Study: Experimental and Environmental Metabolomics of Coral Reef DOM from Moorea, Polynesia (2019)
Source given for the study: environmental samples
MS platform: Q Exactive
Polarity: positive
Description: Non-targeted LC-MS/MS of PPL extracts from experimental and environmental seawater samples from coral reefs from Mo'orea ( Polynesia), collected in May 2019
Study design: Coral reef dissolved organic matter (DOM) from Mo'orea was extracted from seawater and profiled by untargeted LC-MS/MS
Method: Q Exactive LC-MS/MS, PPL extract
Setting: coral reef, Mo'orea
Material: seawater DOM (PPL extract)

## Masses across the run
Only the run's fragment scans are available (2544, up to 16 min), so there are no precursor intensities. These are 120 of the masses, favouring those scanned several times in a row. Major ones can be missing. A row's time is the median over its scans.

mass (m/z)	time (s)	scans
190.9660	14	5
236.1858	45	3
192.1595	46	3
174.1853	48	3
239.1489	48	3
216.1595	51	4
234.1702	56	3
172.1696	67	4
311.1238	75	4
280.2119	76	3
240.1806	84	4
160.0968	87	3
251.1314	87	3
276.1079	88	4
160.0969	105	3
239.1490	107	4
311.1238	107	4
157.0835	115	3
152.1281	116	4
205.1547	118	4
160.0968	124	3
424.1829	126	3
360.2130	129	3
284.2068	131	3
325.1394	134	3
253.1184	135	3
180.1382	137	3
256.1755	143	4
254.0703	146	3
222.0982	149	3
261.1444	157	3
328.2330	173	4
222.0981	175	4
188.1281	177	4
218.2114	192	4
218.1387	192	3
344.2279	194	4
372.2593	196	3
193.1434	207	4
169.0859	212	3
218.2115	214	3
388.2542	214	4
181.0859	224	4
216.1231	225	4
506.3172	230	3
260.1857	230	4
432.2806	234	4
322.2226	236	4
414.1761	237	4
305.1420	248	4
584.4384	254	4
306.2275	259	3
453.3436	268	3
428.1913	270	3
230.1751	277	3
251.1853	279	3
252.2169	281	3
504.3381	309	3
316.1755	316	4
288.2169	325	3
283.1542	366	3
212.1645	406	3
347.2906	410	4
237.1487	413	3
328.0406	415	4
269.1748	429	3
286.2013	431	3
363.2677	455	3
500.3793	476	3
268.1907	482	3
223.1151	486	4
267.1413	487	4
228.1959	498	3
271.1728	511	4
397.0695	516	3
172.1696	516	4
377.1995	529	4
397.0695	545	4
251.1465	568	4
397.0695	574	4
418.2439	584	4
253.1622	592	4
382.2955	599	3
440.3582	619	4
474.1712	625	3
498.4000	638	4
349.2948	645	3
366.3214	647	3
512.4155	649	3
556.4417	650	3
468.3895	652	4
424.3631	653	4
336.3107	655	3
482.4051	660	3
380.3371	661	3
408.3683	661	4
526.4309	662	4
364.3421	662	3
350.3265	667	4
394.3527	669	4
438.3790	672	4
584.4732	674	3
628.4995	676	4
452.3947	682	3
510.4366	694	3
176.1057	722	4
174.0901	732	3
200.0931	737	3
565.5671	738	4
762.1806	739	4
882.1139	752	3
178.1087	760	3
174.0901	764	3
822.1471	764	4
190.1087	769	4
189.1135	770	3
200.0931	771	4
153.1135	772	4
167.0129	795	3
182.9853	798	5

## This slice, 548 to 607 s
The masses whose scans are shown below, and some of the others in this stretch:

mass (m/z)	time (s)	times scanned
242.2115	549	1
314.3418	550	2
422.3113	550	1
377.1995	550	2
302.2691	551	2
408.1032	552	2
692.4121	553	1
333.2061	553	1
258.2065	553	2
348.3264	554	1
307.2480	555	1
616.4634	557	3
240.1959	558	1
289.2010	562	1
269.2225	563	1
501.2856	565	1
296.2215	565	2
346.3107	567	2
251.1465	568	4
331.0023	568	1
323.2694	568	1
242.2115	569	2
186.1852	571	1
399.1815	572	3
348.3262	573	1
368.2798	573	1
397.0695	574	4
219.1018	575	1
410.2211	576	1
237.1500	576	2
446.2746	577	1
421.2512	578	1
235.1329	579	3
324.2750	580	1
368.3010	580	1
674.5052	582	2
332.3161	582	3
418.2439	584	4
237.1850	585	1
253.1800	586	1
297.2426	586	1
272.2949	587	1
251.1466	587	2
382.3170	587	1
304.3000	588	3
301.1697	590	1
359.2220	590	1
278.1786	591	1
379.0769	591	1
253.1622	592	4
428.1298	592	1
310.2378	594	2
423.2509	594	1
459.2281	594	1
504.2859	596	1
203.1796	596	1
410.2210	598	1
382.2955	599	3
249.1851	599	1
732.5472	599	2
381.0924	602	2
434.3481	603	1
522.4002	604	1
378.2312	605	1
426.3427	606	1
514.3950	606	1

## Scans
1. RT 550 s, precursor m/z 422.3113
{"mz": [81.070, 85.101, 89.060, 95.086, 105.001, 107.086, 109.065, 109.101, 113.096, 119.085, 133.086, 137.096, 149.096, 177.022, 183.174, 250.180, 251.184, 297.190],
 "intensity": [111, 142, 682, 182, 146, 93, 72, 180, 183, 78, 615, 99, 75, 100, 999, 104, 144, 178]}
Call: Best ion formula, uncertain: C21H44NO7+. Another ion of the same compound would help confirm this. Confidence 0.68.
Peaks: m/z 81.070 C6H9+; m/z 85.101 C6H13+; m/z 89.060 C4H9O2+; m/z 95.086 C7H11+; m/z 107.086 C8H11+; m/z 109.065 C7H9O+; m/z 109.101 C8H13+; m/z 113.096 C7H13O+; m/z 119.085 C9H11+; m/z 133.086 C6H13O3+; m/z 137.096 C9H13O+; m/z 149.096 C10H13O+; m/z 183.174 C12H23O+; m/z 297.190 C13H29O7+

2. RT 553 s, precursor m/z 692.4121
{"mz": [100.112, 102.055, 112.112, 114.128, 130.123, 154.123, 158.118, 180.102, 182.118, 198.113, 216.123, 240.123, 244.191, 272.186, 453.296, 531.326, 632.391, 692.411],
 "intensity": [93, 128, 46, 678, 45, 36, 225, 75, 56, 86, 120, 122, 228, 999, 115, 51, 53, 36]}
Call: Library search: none. Candidate ion formulas, none certain: C36H58N3O10+ 0.48. By mass alone: 158.118 C8H16NO2+, 114.128 C7H16N+, 102.055 C4H8NO2+, 100.112 C6H14N+.

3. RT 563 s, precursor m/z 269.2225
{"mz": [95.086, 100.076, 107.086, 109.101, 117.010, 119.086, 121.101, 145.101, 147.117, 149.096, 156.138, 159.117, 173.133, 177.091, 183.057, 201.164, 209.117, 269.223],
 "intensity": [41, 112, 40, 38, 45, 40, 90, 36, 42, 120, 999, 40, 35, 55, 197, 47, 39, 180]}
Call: Ion formula C15H29N2O2+; adduct and structure open. Another ion of the same compound would help confirm this. Confidence 0.93.
Peaks: m/z 95.086 C7H11+; m/z 100.076 C5H10NO+; m/z 119.086 C9H11+; m/z 121.101 C9H13+; m/z 147.117 C11H15+; m/z 156.138 C9H18NO+; m/z 269.223 C15H29N2O2+ (precursor)

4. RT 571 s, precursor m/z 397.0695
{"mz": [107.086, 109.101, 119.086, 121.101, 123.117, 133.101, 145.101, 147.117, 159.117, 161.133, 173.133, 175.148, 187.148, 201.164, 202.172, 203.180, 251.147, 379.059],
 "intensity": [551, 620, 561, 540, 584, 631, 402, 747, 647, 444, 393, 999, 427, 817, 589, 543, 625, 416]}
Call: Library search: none. Candidate ion formulas, none certain: C16H22BrN4OS+ 0.13. Losses from the precursor: H2O to 379.059. By mass alone: 173.133 C13H17+, 161.133 C12H17+, 159.117 C12H15+, 147.117 C11H15+, 145.101 C11H13+, 133.101 C10H13+, 123.117 C9H15+, 121.101 C9H13+, 119.086 C9H11+, 109.101 C8H13+, 107.086 C8H11+.

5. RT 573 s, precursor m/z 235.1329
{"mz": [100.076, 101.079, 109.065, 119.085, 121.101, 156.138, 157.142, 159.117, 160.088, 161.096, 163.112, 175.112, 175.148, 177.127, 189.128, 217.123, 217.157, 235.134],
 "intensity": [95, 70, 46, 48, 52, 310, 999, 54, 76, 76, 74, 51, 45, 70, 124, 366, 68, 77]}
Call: Likely formula C14H18O3 ([M+H]+, ion C14H19O3+). Much of the strong signal is not assigned to this ion.

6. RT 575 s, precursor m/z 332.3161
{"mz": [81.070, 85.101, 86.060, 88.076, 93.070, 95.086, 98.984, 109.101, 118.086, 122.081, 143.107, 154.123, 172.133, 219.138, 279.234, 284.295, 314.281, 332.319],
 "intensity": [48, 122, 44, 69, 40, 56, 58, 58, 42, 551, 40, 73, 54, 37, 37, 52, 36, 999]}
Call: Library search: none. Candidate ion formulas, none certain: C19H42NO3+ 0.73. Under C19H42NO3+: fragment formulas: 284.295 C18H38NO+, 172.133 C9H18NO2+, 154.123 C9H16NO+, 143.107 C8H15O2+, 122.081 C4H12NO3+, 118.086 C5H12NO2+, 109.101 C8H13+, 95.086 C7H11+, 93.070 C7H9+, 88.076 C4H10NO+, 86.060 C4H8NO+, 85.101 C6H13+, 81.070 C6H9+.

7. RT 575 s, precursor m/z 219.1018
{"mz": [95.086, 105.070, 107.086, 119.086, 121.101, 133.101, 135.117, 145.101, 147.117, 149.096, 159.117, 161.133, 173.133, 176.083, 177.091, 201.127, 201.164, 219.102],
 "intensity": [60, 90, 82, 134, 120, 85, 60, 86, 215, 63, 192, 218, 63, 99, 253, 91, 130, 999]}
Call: Ion formula C13H15O3+; adduct and structure open. Confidence 1.00.
Peaks: m/z 95.086 C7H11+; m/z 105.070 C8H9+; m/z 107.086 C8H11+; m/z 119.086 C9H11+; m/z 121.101 C9H13+ (C4H2O3 lost); m/z 133.101 C10H13+ (C3H2O3 lost); m/z 135.117 C10H15+ (C3O3 lost); m/z 145.101 C11H13+ (C2H2O3 lost); m/z 147.117 C11H15+ (C2O3 lost); m/z 149.096 C10H13O+ (C3H2O2 lost); m/z 176.083 C11H12O2+•; m/z 177.091 C11H13O2+ (C2H2O lost); m/z 219.102 C13H15O3+ (precursor)

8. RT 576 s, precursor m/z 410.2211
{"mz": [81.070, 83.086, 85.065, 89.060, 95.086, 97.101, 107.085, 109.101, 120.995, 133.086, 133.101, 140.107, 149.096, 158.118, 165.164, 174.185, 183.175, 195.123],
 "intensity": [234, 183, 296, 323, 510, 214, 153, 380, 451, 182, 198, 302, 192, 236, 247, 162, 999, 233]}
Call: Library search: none. Candidate ion formulas, none certain: C18H36NO7S+ 0.85. Under C18H36NO7S+: fragment formulas: 195.123 C8H19O5+, 183.175 C12H23O+, 174.185 C10H24NO+, 165.164 C12H21+, 158.118 C8H16NO2+, 149.096 C10H13O+, 133.101 C10H13+, 133.086 C6H13O3+, 120.995 C3H5O3S+, 109.101 C8H13+, 107.085 C8H11+, 97.101 C7H13+, 95.086 C7H11+, 89.060 C4H9O2+, 85.065 C5H9O+, 83.086 C6H11+, 81.070 C6H9+.

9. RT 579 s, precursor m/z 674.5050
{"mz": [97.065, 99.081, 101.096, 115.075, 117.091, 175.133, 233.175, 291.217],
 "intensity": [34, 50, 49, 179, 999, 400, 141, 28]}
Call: [M+NH4]+ of C33H68O12, probably PPG (11), CC(O)COC(C)COC(C)COC(C)COC(C)COC(C)COC(C)COC(C)COC(C)COC(C)COC(C)CO. Confidence 0.71. Likely class: Organooxygen compounds.
Peaks: m/z 99.081 C6H11O+; m/z 101.096 C6H13O+; m/z 115.075 C6H11O2+; m/z 117.091 C6H13O2+; m/z 175.133 C9H19O3+; m/z 233.175 C12H25O4+
Structure candidates for C33H68O12 [M+NH4]+, most likely first: PPG (11), CC(O)COC(C)COC(C)COC(C)COC(C)COC(C)COC(C)COC(C)COC(C)COC(C)COC(C)CO 71%; other 29%

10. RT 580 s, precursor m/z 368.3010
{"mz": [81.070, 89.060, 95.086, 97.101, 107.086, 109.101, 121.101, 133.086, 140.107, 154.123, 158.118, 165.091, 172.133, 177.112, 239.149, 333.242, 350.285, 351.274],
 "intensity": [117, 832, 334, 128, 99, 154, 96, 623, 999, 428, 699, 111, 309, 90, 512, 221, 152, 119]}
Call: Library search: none. No confident formula. Losses from the precursor: NH3 to 351.274. By mass alone: 165.091 C10H13O2+, 158.118 C8H16NO2+, 154.123 C9H16NO+, 140.107 C8H14NO+, 133.086 C6H13O3+, 121.101 C9H13+, 109.101 C8H13+, 107.086 C8H11+, 97.101 C7H13+, 95.086 C7H11+, 89.060 C4H9O2+, 81.070 C6H9+. Often a marker: 133.086 (polyethylene glycol unit), 89.060 (polyethylene glycol unit); isomers are possible.

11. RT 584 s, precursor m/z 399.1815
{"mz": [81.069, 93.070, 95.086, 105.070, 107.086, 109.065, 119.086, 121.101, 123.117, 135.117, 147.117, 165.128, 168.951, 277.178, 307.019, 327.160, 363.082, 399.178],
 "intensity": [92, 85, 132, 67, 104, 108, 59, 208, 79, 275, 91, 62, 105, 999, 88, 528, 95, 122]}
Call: Best ion formula, uncertain: C23H27O6+. May be an in-source fragment.

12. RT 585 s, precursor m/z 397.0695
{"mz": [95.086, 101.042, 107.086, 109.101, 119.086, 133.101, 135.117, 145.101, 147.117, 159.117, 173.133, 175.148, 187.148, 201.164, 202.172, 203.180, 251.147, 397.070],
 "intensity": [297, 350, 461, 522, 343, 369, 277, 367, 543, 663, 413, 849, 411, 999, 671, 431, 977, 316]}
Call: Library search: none. No confident formula. By mass alone: 173.133 C13H17+, 159.117 C12H15+, 147.117 C11H15+, 145.101 C11H13+, 135.117 C10H15+, 133.101 C10H13+, 119.086 C9H11+, 109.101 C8H13+, 107.086 C8H11+, 95.086 C7H11+.

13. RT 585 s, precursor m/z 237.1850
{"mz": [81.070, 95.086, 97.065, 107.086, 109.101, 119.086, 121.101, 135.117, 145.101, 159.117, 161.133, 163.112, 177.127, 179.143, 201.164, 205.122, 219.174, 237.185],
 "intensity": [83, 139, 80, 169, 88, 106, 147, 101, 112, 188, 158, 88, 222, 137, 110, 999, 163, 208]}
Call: Ion formula C15H25O2+; adduct and structure open. Confidence 1.00.
Peaks: m/z 81.070 C6H9+; m/z 95.086 C7H11+; m/z 97.065 C6H9O+; m/z 107.086 C8H11+; m/z 109.101 C8H13+; m/z 119.086 C9H11+; m/z 121.101 C9H13+; m/z 135.117 C10H15+; m/z 159.117 C12H15+; m/z 161.133 C12H17+ (C3H8O2 lost); m/z 163.112 C11H15O+ (C4H10O lost); m/z 177.127 C12H17O+ (C3H8O lost); m/z 179.143 C12H19O+ (C3H6O lost); m/z 201.164 C15H21+ (2 H2O lost); m/z 219.174 C15H23O+ (H2O lost); m/z 237.185 C15H25O2+ (precursor)

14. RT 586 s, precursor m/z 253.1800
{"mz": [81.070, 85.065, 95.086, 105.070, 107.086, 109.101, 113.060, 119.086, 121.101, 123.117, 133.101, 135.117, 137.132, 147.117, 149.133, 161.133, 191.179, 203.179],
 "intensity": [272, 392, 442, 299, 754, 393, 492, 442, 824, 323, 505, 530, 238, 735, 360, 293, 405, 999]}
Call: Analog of b-Caryophyllene oxide (C=C1CCC2OC2(C)CCC2C1CC2(C)C); mass difference +31.9898, +O2. Likely C15H24O3, observed as [M+H]+. The link is tentative.
Peaks: m/z 81.070 C6H9+; m/z 85.065 C5H9O+; m/z 95.086 C7H11+; m/z 105.070 C8H9+; m/z 107.086 C8H11+; m/z 109.101 C8H13+; m/z 113.060 C6H9O2+; m/z 119.086 C9H11+; m/z 121.101 C9H13+; m/z 123.117 C9H15+; m/z 133.101 C10H13+; m/z 135.117 C10H15+; m/z 137.132 C10H17+; m/z 147.117 C11H15+; m/z 149.133 C11H17+; m/z 161.133 C12H17+ (C3H8O3 lost)

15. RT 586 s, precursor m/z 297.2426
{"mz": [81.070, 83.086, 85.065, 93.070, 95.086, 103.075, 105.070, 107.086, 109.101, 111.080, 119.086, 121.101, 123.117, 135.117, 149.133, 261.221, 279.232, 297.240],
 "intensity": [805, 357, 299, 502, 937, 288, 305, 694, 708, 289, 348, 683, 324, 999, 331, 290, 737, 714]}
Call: Tentative: FA 18:2;O (C18H32O3, [M+H]+). The places of the oxygens and of any double bond are not determined.
Peaks: m/z 81.070 C6H9+; m/z 83.086 C6H11+; m/z 85.065 C5H9O+; m/z 93.070 C7H9+; m/z 95.086 C7H11+; m/z 105.070 C8H9+; m/z 107.086 C8H11+; m/z 109.101 C8H13+; m/z 111.080 C7H11O+; m/z 119.086 C9H11+; m/z 121.101 C9H13+; m/z 123.117 C9H15+; m/z 135.117 C10H15+; m/z 149.133 C11H17+; m/z 261.221 C18H29O+ (2 H2O lost); m/z 279.232 C18H31O2+ (H2O lost); m/z 297.240 C18H33O3+ (precursor)

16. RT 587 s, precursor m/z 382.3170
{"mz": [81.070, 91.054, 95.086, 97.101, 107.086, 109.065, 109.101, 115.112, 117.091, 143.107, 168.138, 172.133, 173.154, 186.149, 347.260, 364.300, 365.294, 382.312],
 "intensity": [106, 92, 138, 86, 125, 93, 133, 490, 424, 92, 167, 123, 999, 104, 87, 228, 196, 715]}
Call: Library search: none. No confident formula. By mass alone: 173.154 C10H21O2+, 172.133 C9H18NO2+, 168.138 C10H18NO+, 143.107 C8H15O2+, 117.091 C6H13O2+, 115.112 C7H15O+, 109.101 C8H13+, 109.065 C7H9O+, 107.086 C8H11+, 97.101 C7H13+, 95.086 C7H11+, 91.054 C7H7+, 81.070 C6H9+.

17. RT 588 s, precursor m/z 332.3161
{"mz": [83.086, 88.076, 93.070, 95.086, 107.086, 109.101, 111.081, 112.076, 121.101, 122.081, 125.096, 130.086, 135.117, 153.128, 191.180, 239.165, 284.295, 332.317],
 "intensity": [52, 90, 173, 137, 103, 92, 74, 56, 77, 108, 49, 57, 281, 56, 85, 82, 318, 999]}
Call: Best ion formula, uncertain: C19H42NO3+. This scan alone may not settle the call. Confidence 0.69.
Peaks: m/z 83.086 C6H11+; m/z 88.076 C4H10NO+; m/z 93.070 C7H9+; m/z 95.086 C7H11+; m/z 107.086 C8H11+; m/z 109.101 C8H13+; m/z 111.081 C7H11O+; m/z 112.076 C6H10NO+; m/z 121.101 C9H13+; m/z 122.081 C4H12NO3+; m/z 125.096 C8H13O+; m/z 130.086 C6H12NO2+; m/z 135.117 C10H15+; m/z 153.128 C10H17O+; m/z 284.295 C18H38NO+ (CH4O2 lost); m/z 332.317 C19H42NO3+ (precursor)

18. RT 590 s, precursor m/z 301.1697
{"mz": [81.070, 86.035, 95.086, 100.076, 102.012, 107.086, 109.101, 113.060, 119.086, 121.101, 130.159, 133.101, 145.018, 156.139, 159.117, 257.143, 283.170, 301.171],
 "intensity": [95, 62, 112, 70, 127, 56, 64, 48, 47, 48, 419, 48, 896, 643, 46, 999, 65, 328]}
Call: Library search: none. Candidate ion formulas, none certain: C13H25N4O2S+ 0.15. By mass alone: 156.139 C9H18NO+, 130.159 C8H20N+, 109.101 C8H13+, 107.086 C8H11+, 100.076 C5H10NO+, 95.086 C7H11+, 81.070 C6H9+.

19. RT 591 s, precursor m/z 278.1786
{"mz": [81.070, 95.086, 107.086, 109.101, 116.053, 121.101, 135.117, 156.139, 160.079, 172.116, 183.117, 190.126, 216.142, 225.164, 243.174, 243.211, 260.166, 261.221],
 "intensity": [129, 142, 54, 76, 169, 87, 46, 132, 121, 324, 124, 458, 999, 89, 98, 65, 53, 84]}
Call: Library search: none. Candidate ion formulas, none certain: C13H28NO3S+ 0.87. If right, neutral C13H27NO3S, [M+H]+. Under C13H28NO3S+: fragment formulas: 216.142 C11H22NOS+, 190.126 C9H20NOS+, 172.116 C9H18NS+, 160.079 C7H14NOS+, 156.139 C9H18NO+, 135.117 C10H15+, 121.101 C9H13+, 116.053 C5H10NS+, 109.101 C8H13+, 107.086 C8H11+, 95.086 C7H11+, 81.070 C6H9+.

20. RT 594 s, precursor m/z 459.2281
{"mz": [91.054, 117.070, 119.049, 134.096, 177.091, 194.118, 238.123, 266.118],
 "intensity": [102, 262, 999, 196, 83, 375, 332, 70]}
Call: Likely formula C28H30N2O4 ([M+H]+, ion C28H31N2O4+). Confidence 1.00. Likely class: Carboxylic acids and derivatives.
Peaks: m/z 91.054 C7H7+; m/z 117.070 C9H9+; m/z 119.049 C8H7O+; m/z 134.096 C9H12N+; m/z 177.091 C11H13O2+; m/z 194.118 C11H16NO2+; m/z 238.123 C16H16NO+; m/z 266.118 C17H16NO2+
Structure candidates for C28H30N2O4 [M+H]+, most likely first: CC(=O)OCC(Cc1ccccc1)NC(=O)C(Cc1ccccc1)NC(=O)c1ccc(C)cc1 (in silico) 17%; other 83%

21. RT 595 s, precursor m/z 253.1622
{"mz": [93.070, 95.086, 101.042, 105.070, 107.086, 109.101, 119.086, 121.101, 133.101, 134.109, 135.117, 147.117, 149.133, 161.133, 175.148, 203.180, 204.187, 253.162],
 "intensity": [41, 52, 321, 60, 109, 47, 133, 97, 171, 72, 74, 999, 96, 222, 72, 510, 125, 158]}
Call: Best ion formula, uncertain: C15H25OS+. Confidence 0.75.
Peaks: m/z 93.070 C7H9+; m/z 95.086 C7H11+; m/z 101.042 C5H9S+; m/z 105.070 C8H9+; m/z 107.086 C8H11+; m/z 109.101 C8H13+; m/z 119.086 C9H11+; m/z 121.101 C9H13+; m/z 133.101 C10H13+; m/z 135.117 C10H15+; m/z 147.117 C11H15+; m/z 149.133 C11H17+; m/z 161.133 C12H17+ (C3H8OS lost); m/z 175.148 C13H19+ (C2H6OS lost); m/z 203.180 C15H23+ (H2OS lost); m/z 204.187 C15H24+•; m/z 253.162 C15H25OS+ (precursor)

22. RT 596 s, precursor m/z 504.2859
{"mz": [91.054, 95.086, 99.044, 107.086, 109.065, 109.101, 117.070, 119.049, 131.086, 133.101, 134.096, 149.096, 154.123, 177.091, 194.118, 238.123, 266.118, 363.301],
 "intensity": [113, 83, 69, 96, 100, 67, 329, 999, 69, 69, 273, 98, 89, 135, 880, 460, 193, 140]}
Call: Ion formula C30H38N3O4+; adduct and structure open. Confidence 0.97.
Peaks: m/z 91.054 C7H7+; m/z 95.086 C7H11+; m/z 99.044 C5H7O2+; m/z 107.086 C8H11+; m/z 109.065 C7H9O+; m/z 109.101 C8H13+; m/z 117.070 C9H9+; m/z 119.049 C8H7O+; m/z 131.086 C10H11+; m/z 133.101 C10H13+; m/z 134.096 C9H12N+; m/z 149.096 C10H13O+; m/z 154.123 C9H16NO+; m/z 177.091 C11H13O2+; m/z 194.118 C11H16NO2+; m/z 238.123 C16H16NO+; m/z 266.118 C17H16NO2+

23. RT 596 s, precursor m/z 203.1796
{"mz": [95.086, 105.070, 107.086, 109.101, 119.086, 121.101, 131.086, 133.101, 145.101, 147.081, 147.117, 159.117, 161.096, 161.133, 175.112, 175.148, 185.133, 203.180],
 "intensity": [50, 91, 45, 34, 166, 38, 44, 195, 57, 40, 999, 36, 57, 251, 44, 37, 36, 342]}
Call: Ion formula C15H23+; adduct and structure open. Confidence 1.00.
Peaks: m/z 95.086 C7H11+; m/z 105.070 C8H9+ (C7H14 lost); m/z 107.086 C8H11+ (C7H12 lost); m/z 119.086 C9H11+ (C6H12 lost); m/z 131.086 C10H11+ (C5H12 lost); m/z 133.101 C10H13+ (C5H10 lost); m/z 145.101 C11H13+ (C4H10 lost); m/z 147.117 C11H15+ (C4H8 lost); m/z 161.133 C12H17+ (C3H6 lost); m/z 203.180 C15H23+ (precursor)

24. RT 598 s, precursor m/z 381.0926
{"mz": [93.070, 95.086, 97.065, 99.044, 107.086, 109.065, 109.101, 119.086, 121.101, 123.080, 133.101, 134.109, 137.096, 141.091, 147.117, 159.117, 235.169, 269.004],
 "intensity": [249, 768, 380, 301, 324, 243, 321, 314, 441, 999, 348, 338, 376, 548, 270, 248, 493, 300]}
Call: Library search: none. Candidate ion formulas, none certain: C16H17N2O9+ 0.85. If right, neutral C16H16N2O9, [M+H]+. Under C16H17N2O9+: assigned ions: 269.004 C9H5N2O8+, 159.117 C12H15+, 141.091 C8H13O2+, 137.096 C9H13O+, 133.101 C10H13+, 123.080 C8H11O+, 121.101 C9H13+, 119.086 C9H11+, 109.101 C8H13+, 109.065 C7H9O+, 107.086 C8H11+, 99.044 C5H7O2+, 97.065 C6H9O+, 95.086 C7H11+, 93.070 C7H9+.

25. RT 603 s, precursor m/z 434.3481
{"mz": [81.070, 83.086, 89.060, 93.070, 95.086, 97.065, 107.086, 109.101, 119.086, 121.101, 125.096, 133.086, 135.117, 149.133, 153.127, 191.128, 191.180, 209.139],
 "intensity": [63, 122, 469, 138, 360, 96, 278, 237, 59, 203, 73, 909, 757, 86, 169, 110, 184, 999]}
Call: Ion formula C23H48NO6+; adduct and structure open. Confidence 0.94.
Peaks: m/z 81.070 C6H9+; m/z 83.086 C6H11+; m/z 93.070 C7H9+; m/z 95.086 C7H11+; m/z 97.065 C6H9O+; m/z 107.086 C8H11+; m/z 109.101 C8H13+; m/z 119.086 C9H11+; m/z 121.101 C9H13+; m/z 125.096 C8H13O+; m/z 135.117 C10H15+; m/z 149.133 C11H17+; m/z 153.127 C10H17O+; m/z 191.128 C9H19O4+; m/z 191.180 C14H23+; m/z 209.139 C9H21O5+

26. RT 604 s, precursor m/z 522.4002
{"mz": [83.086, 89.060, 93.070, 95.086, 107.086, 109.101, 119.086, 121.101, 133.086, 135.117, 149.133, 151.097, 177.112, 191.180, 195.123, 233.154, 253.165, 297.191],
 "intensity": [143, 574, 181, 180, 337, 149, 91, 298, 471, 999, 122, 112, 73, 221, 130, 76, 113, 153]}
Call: Likely formula C27H52O8 ([M+NH4]+, ion C27H56NO8+). Confidence 0.94.
Peaks: m/z 83.086 C6H11+; m/z 93.070 C7H9+; m/z 95.086 C7H11+; m/z 107.086 C8H11+; m/z 109.101 C8H13+; m/z 119.086 C9H11+; m/z 121.101 C9H13+; m/z 135.117 C10H15+; m/z 149.133 C11H17+; m/z 151.097 C6H15O4+; m/z 191.180 C14H23+; m/z 195.123 C8H19O5+; m/z 233.154 C15H21O2+; m/z 253.165 C11H25O6+; m/z 297.191 C13H29O7+

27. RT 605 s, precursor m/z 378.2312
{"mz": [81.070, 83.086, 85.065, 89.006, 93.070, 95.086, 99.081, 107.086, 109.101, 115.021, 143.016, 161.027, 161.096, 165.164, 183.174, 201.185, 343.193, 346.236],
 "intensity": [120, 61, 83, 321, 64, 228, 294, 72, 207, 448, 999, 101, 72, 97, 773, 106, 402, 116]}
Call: Likely formula C18H32O5S ([M+NH4]+, ion C18H36NO5S+). Confidence 0.95.
Peaks: m/z 81.070 C6H9+; m/z 83.086 C6H11+; m/z 85.065 C5H9O+; m/z 89.006 C3H5OS+; m/z 93.070 C7H9+; m/z 95.086 C7H11+; m/z 99.081 C6H11O+; m/z 107.086 C8H11+; m/z 109.101 C8H13+; m/z 115.021 C5H7OS+; m/z 143.016 C6H7O2S+; m/z 161.027 C6H9O3S+; m/z 161.096 C11H13O+; m/z 165.164 C12H21+; m/z 183.174 C12H23O+; m/z 201.185 C12H25O2+; m/z 343.193 C18H31O4S+ (H2O + NH3 lost)

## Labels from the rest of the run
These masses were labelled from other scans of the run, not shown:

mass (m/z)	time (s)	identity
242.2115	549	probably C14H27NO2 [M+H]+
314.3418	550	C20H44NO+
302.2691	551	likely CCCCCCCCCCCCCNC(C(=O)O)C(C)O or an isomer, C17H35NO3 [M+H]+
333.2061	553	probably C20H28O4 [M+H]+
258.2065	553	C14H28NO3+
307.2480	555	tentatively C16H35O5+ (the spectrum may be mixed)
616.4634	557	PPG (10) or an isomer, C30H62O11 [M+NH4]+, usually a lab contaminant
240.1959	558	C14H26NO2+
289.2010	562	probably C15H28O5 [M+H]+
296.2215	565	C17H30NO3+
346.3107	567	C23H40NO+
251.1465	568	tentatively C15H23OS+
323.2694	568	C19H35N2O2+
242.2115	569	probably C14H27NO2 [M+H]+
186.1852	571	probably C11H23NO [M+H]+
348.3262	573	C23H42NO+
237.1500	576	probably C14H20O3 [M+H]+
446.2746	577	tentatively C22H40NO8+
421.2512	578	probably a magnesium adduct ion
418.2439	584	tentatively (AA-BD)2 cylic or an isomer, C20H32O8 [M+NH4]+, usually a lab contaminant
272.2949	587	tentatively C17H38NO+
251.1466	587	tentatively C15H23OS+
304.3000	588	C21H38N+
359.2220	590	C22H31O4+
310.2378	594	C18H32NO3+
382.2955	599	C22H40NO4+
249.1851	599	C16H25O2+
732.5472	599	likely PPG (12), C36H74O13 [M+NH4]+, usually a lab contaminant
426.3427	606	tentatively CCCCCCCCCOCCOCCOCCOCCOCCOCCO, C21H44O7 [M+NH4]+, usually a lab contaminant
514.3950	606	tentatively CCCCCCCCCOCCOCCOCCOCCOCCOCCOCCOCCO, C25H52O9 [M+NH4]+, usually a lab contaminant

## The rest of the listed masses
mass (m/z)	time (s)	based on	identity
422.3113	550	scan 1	tentatively C21H44NO7+
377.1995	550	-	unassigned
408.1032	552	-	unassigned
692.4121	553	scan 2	unassigned
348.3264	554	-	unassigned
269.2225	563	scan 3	probably C15H29N2O2+
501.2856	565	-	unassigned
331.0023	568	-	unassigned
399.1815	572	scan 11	tentatively C23H27O6+
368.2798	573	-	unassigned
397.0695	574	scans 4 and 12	unassigned
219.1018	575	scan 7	C13H15O3+
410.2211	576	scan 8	unassigned
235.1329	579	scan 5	probably C14H18O3 [M+H]+ (the spectrum may be mixed)
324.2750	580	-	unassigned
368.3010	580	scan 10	unassigned
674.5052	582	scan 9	likely PPG (11), C33H68O12 [M+NH4]+, usually a lab contaminant
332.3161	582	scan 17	tentatively C19H42NO3+
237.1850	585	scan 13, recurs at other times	C15H25O2+ (perhaps background, or a peak's tail)
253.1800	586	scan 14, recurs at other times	probably C15H24O3 [M+H]+ (perhaps background, or a peak's tail)
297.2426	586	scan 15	tentatively FA 18:2;O or an isomer, C18H32O3 [M+H]+
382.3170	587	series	likely an ethoxylated polymer, in a series with steps of C2H4O
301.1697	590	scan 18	unassigned
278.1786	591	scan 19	unassigned
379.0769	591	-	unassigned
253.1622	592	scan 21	tentatively C15H25OS+
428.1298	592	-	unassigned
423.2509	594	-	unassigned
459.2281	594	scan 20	probably C28H30N2O4 [M+H]+
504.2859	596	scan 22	C30H38N3O4+
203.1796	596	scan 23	C15H23+
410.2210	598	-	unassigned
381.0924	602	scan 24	unassigned
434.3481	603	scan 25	C23H48NO6+
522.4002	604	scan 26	probably C27H52O8 [M+NH4]+
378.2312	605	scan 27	probably C18H32O5S [M+NH4]+